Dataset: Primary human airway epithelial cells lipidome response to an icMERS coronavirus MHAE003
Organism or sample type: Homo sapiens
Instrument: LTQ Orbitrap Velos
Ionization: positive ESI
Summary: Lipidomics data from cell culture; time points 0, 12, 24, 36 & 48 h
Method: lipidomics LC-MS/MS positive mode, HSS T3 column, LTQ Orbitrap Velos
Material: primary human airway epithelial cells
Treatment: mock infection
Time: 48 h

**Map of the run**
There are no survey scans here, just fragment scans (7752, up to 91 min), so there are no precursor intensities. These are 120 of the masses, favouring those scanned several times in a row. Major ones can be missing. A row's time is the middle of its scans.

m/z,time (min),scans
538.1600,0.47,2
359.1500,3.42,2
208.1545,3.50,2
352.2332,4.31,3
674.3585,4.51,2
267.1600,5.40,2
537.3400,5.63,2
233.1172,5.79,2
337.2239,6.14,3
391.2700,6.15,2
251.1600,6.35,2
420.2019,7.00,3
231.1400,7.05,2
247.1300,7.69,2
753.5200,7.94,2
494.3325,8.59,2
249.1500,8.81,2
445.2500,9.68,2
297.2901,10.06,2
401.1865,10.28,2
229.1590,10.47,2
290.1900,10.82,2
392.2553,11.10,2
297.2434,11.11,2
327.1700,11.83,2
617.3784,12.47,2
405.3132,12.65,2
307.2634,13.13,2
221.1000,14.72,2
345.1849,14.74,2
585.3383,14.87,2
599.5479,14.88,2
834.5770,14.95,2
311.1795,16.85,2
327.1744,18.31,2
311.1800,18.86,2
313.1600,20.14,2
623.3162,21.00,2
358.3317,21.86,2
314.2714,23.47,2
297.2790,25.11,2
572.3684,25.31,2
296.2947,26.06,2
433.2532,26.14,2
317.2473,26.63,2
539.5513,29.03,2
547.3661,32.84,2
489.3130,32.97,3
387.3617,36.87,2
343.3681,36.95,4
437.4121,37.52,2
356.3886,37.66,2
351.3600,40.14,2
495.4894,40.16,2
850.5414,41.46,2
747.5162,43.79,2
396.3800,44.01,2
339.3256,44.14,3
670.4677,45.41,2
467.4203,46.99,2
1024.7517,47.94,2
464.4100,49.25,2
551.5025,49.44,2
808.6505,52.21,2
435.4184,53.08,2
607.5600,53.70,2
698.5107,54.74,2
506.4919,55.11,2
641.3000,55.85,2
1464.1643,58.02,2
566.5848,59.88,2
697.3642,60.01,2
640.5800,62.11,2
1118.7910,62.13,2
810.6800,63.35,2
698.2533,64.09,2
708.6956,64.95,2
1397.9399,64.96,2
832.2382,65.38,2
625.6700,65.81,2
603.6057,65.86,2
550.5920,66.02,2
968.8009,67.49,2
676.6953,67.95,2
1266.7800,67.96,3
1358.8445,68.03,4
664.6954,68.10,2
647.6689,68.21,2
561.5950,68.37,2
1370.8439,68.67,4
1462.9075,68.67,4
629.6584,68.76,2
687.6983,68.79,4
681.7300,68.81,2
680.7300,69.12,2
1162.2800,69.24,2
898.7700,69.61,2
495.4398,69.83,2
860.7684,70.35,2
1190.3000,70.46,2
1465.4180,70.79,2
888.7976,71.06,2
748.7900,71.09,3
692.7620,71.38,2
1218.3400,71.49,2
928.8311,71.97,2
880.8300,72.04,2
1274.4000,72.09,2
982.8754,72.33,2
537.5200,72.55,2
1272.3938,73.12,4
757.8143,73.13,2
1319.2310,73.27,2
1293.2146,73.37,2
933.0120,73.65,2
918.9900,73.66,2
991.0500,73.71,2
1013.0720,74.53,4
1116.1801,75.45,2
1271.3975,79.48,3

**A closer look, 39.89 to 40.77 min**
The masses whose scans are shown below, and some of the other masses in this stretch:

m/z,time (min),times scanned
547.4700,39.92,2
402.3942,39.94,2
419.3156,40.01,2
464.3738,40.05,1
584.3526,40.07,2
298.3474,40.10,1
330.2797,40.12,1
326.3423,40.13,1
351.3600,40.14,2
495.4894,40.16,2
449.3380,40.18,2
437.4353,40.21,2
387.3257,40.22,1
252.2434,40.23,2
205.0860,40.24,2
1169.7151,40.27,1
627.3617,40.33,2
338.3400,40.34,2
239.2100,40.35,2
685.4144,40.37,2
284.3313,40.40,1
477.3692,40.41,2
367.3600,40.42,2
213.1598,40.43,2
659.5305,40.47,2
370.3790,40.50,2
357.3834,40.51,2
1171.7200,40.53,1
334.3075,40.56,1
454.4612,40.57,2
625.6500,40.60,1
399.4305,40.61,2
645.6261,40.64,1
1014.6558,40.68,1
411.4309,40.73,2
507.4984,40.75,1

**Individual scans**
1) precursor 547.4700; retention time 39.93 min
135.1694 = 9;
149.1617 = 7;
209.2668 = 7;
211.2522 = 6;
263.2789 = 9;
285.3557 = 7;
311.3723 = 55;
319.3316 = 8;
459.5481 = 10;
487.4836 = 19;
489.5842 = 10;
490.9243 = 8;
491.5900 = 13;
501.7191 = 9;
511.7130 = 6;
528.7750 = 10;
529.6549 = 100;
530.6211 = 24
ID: Ion formula C35H63O4+; adduct and structure open. This scan alone may not settle the call. Much of the strong signal is not assigned to this ion.

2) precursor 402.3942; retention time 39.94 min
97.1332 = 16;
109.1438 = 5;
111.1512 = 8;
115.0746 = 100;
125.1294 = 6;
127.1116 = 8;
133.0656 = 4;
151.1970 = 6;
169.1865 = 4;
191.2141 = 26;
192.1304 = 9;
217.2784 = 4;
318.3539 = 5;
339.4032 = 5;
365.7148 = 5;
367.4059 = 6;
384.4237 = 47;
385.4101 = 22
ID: Fragments: 127.1116 C8H15O+, 115.0746 C6H11O2+. Ion formula probably C24H52NO3+.

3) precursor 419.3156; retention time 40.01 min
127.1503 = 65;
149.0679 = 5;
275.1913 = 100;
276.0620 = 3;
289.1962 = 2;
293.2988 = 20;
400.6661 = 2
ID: Ion formula probably C26H43O4+. This scan alone may not settle the call. Much of the strong signal is not assigned to this ion.

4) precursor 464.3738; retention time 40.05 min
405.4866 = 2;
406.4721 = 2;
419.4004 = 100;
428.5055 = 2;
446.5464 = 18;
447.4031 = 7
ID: Ion formula probably C28H50NO4+. This scan alone may not settle the call. Much of the strong signal is not assigned to this ion.

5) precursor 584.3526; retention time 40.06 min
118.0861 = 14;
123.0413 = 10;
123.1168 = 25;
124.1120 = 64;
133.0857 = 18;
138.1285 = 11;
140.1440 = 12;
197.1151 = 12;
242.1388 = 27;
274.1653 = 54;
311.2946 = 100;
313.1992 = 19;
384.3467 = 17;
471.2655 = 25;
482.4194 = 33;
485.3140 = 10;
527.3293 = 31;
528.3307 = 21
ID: By mass alone: 140.1440 C9H18N+, 138.1285 C9H16N+, 124.1120 C8H14N+, 123.1168 C9H15+, 118.0861 C5H12NO2+. Candidate ion formulas, none certain: C29H50N3O9+, score 0.17. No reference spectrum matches.

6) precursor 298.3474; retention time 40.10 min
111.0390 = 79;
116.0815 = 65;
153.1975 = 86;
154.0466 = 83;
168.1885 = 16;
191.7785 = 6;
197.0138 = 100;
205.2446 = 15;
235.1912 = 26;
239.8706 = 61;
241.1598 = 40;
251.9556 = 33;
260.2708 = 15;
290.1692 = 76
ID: Ion formula probably C20H44N+. This scan alone may not settle the call. Much of the strong signal is not assigned to this ion.

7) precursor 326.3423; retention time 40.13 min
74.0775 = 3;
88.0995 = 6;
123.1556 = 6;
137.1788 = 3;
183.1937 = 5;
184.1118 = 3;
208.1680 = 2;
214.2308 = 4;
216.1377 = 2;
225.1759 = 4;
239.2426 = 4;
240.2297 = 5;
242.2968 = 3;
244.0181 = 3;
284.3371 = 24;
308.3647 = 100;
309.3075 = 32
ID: Ion formula probably C21H44NO+. This scan alone may not settle the call. Much of the strong signal is not assigned to this ion.

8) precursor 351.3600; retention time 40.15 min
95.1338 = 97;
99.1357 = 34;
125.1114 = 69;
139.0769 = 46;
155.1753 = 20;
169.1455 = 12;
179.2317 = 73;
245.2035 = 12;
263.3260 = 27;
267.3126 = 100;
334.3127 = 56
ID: Ion formula probably C24H47O+. This scan alone may not settle the call. Much of the strong signal is not assigned to this ion.

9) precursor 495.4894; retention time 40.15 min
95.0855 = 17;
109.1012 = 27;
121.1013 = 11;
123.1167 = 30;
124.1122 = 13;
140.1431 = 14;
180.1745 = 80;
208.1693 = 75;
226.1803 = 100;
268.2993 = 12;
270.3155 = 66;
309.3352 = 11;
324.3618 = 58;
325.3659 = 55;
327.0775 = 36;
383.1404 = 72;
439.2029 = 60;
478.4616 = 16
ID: Losses from the precursor: NH3 to 478.4616. Ion formula probably C31H63N2O2+.

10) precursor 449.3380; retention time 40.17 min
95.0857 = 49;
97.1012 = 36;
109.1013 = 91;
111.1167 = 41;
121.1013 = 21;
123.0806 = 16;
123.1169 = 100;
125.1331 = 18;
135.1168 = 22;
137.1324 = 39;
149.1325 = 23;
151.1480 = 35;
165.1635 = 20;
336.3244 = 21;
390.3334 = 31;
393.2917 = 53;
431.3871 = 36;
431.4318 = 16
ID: By mass alone: 137.1324 C10H17+, 123.1169 C9H15+, 111.1167 C8H15+, 109.1013 C8H13+, 95.0857 C7H11+. Candidate ion formulas, none certain: C26H45N2O4+, score 0.36. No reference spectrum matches.

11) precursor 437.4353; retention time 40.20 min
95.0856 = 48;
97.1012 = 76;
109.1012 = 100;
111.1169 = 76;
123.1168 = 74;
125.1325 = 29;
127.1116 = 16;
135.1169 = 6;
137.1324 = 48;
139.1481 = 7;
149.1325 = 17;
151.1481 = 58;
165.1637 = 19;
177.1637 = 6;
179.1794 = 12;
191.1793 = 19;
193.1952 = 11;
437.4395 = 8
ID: C29H57O2+; most likely C29H56O2 as [M+H]+. No structure assigned.

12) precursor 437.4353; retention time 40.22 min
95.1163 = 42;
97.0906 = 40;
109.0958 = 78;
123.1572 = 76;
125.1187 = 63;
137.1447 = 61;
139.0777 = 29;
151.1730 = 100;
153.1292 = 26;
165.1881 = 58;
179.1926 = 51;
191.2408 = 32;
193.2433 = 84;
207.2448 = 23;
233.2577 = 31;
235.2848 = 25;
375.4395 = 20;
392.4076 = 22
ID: Ion formula C29H57O2+; adduct and structure open. This scan alone may not settle the call. Much of the strong signal is not assigned to this ion.

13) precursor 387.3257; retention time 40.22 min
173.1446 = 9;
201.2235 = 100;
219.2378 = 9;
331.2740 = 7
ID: Ion formula probably C24H44NaO2+. This ion alone may not settle the call. Much of the strong signal is not assigned to this ion.

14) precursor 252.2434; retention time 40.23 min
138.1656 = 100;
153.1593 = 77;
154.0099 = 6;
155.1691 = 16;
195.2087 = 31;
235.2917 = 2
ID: Ion formula C15H30N3+; adduct and structure open. This scan alone may not settle the call. Much of the strong signal is not assigned to this ion.

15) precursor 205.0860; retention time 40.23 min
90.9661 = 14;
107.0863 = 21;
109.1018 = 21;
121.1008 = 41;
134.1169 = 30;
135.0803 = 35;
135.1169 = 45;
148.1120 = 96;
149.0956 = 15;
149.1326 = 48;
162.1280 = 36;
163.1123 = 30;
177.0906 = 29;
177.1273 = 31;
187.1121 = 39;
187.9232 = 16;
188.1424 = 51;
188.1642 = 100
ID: Losses from the precursor: CO to 177.0906. Ion formula probably C12H13O3+. The call may need more than this one scan.

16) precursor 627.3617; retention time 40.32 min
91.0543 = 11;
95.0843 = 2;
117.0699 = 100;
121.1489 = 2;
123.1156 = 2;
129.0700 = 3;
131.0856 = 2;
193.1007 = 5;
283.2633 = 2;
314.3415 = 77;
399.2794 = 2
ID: By mass alone: 117.0699 C9H9+, 91.0543 C7H7+. No formula scored well. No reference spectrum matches.

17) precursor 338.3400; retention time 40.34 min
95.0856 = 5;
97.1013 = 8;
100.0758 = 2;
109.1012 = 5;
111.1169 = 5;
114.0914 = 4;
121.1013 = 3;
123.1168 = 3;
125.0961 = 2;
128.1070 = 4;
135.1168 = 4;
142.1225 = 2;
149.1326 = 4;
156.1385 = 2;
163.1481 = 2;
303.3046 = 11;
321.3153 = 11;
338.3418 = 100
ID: Losses from the precursor: NH3 to 321.3153, H2O + NH3 to 303.3046. Fragment formulas: 321.3153 C22H41O+, 303.3046 C22H39+, 111.1169 C8H15+, 109.1012 C8H13+, 97.1013 C7H13+, 95.0856 C7H11+. A weak lead: FA 22:1 amide, C22H43NO, [M+H]+.

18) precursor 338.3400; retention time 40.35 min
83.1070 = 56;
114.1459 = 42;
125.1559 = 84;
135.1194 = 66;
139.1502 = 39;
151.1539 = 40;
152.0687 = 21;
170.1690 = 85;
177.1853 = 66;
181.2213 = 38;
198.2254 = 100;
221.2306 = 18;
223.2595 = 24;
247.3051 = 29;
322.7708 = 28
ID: Ion formula probably C22H44NO+. This scan alone may not settle the call. Much of the strong signal is not assigned to this ion.

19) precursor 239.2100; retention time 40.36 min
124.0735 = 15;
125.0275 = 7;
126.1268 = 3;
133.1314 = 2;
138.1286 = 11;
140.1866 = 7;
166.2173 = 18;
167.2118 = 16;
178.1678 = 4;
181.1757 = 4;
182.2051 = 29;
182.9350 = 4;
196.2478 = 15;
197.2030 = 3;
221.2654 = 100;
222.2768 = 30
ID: Ion formula C14H27N2O+; adduct and structure open. This scan alone may not settle the call. Much of the strong signal is not assigned to this ion.

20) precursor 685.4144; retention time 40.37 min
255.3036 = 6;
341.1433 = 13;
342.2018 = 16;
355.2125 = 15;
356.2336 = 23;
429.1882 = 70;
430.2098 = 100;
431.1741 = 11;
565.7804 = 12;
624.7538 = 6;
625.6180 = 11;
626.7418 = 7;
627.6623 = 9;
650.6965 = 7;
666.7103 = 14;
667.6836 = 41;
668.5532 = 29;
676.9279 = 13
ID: Reads as siloxane background ion. This scan alone may not settle the call.

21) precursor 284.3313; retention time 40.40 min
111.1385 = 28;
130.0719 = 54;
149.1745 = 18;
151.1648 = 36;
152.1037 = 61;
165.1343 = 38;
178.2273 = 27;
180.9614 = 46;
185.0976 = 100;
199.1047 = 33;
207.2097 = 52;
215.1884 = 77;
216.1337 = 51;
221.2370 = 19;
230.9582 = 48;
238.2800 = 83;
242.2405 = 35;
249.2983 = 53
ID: Ion formula probably C19H42N+. Much of the strong signal is not assigned to this ion.

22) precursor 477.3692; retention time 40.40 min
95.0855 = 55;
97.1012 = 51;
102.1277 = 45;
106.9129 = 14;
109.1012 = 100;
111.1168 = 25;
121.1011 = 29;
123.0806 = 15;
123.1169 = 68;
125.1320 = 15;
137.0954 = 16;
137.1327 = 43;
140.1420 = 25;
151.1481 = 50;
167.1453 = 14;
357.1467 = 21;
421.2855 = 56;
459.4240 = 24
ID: By mass alone: 151.1481 C11H19+, 123.1169 C9H15+, 109.1012 C8H13+, 97.1012 C7H13+, 95.0855 C7H11+. No formula scored well. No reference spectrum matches.

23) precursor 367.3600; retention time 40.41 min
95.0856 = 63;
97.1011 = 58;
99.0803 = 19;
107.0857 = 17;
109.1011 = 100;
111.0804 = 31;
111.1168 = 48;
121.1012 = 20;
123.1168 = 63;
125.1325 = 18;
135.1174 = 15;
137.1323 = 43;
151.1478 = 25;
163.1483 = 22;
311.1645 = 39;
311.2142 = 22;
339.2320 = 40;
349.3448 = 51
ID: By mass alone: 123.1168 C9H15+, 111.1168 C8H15+, 109.1011 C8H13+, 97.1011 C7H13+, 95.0856 C7H11+. No formula scored well. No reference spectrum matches.

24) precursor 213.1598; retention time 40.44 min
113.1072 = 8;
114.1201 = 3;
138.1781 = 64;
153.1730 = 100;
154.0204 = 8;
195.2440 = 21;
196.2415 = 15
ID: Ion formula C11H21N2O2+; adduct and structure open. This scan alone may not settle the call. Much of the strong signal is not assigned to this ion.

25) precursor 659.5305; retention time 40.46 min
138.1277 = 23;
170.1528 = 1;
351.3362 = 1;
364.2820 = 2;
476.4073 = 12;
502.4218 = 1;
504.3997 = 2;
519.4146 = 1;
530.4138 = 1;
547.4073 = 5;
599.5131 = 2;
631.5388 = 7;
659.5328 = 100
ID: Losses from the precursor: CO to 631.5388. By mass alone: 138.1277 C9H16N+. No formula scored well. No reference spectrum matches.

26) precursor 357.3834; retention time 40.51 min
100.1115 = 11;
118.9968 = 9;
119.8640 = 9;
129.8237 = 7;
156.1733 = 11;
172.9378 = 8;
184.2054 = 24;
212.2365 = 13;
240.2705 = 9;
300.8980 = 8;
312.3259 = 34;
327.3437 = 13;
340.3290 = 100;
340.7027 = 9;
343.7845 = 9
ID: Losses from the precursor: C2H7N to 312.3259. By mass alone: 100.1115 C6H14N+. No formula scored well. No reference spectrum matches.

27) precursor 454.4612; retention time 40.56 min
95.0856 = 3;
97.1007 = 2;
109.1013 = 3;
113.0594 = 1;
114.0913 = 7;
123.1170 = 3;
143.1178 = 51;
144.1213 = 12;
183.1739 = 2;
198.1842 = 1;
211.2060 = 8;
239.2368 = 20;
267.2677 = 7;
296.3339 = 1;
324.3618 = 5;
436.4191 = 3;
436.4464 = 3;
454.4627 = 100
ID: Ion formula probably C29H60NO2+. This scan alone may not settle the call.

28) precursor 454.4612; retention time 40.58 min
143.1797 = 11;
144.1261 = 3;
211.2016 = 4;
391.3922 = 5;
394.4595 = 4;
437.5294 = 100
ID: Ion formula probably C29H60NO2+. Much of the strong signal is not assigned to this ion.

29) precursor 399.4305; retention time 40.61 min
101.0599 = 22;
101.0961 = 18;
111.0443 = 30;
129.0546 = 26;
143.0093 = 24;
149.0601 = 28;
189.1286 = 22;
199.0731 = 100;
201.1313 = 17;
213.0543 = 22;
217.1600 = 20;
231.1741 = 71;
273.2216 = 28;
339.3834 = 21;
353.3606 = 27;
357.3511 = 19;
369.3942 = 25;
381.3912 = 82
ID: By mass alone: 111.0443 C6H7O2+. No formula scored well. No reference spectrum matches.

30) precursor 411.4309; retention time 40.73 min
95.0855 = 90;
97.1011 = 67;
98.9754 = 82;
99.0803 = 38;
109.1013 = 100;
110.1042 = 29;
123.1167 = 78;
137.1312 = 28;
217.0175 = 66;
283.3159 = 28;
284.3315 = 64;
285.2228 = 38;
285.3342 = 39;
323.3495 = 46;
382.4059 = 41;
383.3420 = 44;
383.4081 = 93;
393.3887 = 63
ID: By mass alone: 123.1167 C9H15+, 109.1013 C8H13+, 97.1011 C7H13+, 95.0855 C7H11+. No formula scored well. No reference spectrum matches.

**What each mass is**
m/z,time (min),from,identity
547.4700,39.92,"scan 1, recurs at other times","probably C35H63O4+ (the spectrum may be mixed) (perhaps background, or a peak's tail)"
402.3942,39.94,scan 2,tentatively C24H52NO3+
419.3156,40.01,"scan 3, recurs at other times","tentatively C26H43O4+ (the spectrum may be mixed) (perhaps background, or a peak's tail)"
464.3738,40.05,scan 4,tentatively C28H50NO4+ (the spectrum may be mixed)
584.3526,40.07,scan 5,unassigned
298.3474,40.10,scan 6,tentatively C20H44N+ (the spectrum may be mixed)
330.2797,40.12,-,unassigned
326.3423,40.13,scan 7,tentatively C21H44NO+ (the spectrum may be mixed)
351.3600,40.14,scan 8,tentatively C24H47O+ (the spectrum may be mixed)
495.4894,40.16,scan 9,tentatively C31H63N2O2+
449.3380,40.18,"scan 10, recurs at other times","unassigned (perhaps background, or a peak's tail)"
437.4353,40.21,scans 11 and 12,probably C29H56O2 [M+H]+
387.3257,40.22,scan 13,tentatively C24H44NaO2+ (the spectrum may be mixed)
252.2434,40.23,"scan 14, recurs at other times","probably C15H30N3+ (the spectrum may be mixed) (perhaps background, or a peak's tail)"
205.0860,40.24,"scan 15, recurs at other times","tentatively C12H13O3+ (perhaps background, or a peak's tail)"
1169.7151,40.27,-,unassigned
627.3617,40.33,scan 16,unassigned
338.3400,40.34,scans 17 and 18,"tentatively FA 22:1 amide, C22H43NO [M+H]+, usually a lab contaminant"
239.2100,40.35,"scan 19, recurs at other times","probably C14H27N2O+ (the spectrum may be mixed) (perhaps background, or a peak's tail)"
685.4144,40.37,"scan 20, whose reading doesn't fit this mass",unassigned
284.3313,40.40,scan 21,tentatively C19H42N+ (the spectrum may be mixed)
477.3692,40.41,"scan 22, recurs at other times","unassigned (perhaps background, or a peak's tail)"
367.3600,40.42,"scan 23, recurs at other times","unassigned (perhaps background, or a peak's tail)"
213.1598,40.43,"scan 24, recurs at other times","probably C11H21N2O2+ (the spectrum may be mixed) (perhaps background, or a peak's tail)"
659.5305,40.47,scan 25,unassigned
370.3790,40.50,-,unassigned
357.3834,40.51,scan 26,unassigned
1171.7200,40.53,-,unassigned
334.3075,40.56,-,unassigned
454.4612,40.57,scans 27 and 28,tentatively C29H60NO2+
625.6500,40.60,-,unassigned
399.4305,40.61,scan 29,unassigned
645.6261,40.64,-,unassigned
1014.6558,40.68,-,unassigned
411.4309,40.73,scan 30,unassigned
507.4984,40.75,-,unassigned